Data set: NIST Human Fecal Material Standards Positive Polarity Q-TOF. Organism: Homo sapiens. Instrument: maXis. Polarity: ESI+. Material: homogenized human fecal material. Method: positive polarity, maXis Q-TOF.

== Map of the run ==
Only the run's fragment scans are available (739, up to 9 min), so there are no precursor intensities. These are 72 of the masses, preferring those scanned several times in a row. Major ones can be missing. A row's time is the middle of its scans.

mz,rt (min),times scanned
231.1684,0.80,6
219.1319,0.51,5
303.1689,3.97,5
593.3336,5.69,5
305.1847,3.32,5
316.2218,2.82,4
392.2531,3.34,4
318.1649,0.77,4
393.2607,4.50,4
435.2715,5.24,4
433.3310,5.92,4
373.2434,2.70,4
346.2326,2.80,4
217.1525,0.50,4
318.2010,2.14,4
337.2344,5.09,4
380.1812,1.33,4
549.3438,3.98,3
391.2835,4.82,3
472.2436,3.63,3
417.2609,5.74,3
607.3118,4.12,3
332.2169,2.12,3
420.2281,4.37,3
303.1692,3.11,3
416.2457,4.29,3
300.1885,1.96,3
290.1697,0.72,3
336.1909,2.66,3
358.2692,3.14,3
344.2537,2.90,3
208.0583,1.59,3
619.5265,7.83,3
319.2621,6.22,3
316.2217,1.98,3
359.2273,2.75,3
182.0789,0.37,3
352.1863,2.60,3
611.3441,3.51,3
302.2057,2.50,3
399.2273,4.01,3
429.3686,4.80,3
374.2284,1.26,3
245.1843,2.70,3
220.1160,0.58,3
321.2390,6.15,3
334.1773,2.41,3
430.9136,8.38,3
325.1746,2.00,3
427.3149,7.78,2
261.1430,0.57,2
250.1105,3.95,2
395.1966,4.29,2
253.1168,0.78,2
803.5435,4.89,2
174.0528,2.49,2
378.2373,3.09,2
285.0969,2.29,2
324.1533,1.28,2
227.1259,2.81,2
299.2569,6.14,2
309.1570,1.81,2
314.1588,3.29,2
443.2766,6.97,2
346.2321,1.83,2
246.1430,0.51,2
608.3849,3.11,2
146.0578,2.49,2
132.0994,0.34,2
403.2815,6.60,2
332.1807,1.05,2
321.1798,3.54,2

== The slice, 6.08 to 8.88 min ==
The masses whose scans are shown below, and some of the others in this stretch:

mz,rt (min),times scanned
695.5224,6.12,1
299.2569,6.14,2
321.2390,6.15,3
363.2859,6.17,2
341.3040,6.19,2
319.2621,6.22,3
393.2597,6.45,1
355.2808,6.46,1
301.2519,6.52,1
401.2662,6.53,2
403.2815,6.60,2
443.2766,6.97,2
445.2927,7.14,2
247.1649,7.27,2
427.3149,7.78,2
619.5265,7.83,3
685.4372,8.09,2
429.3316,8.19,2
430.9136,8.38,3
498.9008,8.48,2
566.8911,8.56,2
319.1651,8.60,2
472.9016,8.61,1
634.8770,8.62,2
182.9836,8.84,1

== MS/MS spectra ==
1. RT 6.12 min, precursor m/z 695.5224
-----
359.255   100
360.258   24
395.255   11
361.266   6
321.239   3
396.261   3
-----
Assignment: Tentative composition C42H72NaO6+. (p = 0.75).
Assigned peaks: 361.266 C21H38NaO3+

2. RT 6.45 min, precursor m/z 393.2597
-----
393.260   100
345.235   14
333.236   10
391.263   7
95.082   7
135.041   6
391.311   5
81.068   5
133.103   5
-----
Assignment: Tentative composition C21H38NaO5+. (p = 0.71).
Structure candidates for C21H38O5 [M+Na]+, most likely first: 18S-hydroxyneodihydroprotolichesterinic acid, CC(O)CCCCCCCCCCCCCC1OC(=O)C(C)C1C(=O)O: 0.09 | [(2R,4R)-2-acetyloxy-1-hydroxyheptadec-16-en-4-yl] acetate, C=CCCCCCCCCCCCC(CC(CO)OC(C)=O)OC(C)=O: 0.04 | none of these: 0.87
Assigned peaks: 135.041 C6H8NaO2+ | 333.236 C19H34NaO3+ loss of C2H4O2 | 345.235 C20H34NaO3+ loss of CH4O2 | 393.260 C21H38NaO5+ (precursor)

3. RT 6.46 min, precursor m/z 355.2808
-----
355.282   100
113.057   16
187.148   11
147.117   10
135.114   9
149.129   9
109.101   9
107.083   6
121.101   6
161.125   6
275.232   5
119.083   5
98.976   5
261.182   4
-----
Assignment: Tentative composition C21H39O4+. This scan alone may not settle the call. (p = 0.78).
Assigned peaks: 109.101 C8H13+ | 113.057 C6H9O2+ | 119.083 C9H11+ | 121.101 C9H13+ | 135.114 C10H15+ | 147.117 C11H15+ | 275.232 C19H31O+ | 355.282 C21H39O4+ (precursor)

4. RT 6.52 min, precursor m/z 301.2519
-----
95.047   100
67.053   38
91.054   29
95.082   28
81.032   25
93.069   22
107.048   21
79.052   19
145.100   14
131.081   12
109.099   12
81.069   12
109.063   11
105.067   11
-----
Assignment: Ion formula C21H33O+; adduct and structure open. (p = 0.99).
Structure candidates, most likely first: 2-[(1E,8Z,11Z)-heptadeca-1,8,11-trienyl]furan, CCCCCC=CCC=CCCCCCC=Cc1ccco1 as [M+H]+: 0.44 | 1,4-Epoxy-16-hydroxyheneicos-1,3,12,14-tetraene, CCCCCC(O)C=CC=CCCCCCCCc1ccco1 as [M+H-H2O]+: 0.09 | none of these: 0.47
Assigned peaks: 67.053 C5H7+ | 79.052 C6H7+ | 81.032 C5H5O+ | 81.069 C6H9+ | 91.054 C7H7+ | 93.069 C7H9+ | 107.048 C7H7O+ | 109.063 C7H9O+ | 109.099 C8H13+ | 145.100 C11H13+

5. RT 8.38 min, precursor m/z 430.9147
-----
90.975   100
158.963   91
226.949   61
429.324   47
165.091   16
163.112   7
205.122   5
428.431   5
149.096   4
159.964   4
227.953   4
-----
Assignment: Reads as salt cluster ion. (p = 0.84)

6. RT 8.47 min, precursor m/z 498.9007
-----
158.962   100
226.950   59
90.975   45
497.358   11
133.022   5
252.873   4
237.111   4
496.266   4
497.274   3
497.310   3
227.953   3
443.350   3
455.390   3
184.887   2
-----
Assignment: Reads as salt cluster ion. (p = 0.96)

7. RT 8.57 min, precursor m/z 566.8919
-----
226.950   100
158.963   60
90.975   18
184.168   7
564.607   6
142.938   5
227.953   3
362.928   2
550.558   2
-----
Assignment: Reads as salt cluster ion. (p = 0.80)

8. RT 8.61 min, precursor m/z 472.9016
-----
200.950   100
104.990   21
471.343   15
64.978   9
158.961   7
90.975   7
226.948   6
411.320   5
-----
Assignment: Reads as inorganic or metal-containing ion. This scan alone may not settle the call. (p = 0.74)

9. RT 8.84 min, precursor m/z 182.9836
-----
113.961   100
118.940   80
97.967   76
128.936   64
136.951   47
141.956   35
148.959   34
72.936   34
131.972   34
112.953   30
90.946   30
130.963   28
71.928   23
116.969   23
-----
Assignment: Reads as inorganic or metal-containing ion. (p = 0.80)

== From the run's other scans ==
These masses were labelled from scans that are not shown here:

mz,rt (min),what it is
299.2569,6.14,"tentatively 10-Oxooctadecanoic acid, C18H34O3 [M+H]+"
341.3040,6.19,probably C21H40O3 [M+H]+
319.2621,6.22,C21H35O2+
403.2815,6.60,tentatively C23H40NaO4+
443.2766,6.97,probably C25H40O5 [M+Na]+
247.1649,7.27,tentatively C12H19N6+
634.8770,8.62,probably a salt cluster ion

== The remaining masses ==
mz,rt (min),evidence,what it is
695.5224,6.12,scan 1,tentatively C42H72NaO6+
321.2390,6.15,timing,probably [M+Na]+ of the molecule that gives 299.2569 (tentatively 10-Oxooctadecanoic acid)
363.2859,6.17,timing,probably [M+Na]+ of the molecule that gives 341.3040 (C21H40O3)
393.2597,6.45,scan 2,tentatively C21H38NaO5+
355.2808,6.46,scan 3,tentatively C21H39O4+
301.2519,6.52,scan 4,C21H33O+
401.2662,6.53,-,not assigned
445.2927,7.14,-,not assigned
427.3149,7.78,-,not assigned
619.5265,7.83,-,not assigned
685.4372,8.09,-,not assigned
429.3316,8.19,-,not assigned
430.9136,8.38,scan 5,probably a salt cluster ion
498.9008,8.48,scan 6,probably a salt cluster ion
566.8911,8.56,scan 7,probably a salt cluster ion
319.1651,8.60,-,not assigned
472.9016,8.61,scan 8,probably an inorganic or metal-containing ion
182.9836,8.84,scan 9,probably an inorganic or metal-containing ion

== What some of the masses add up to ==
- At 6.14 min, 2 masses probably come from one molecule, tentatively 10-Oxooctadecanoic acid (C18H34O3): 299.2569 [M+H]+ and 321.2390 [M+Na]+.
- At 6.19 min, 2 masses probably come from one molecule, C21H40O3: 341.3040 [M+H]+ and 363.2859 [M+Na]+.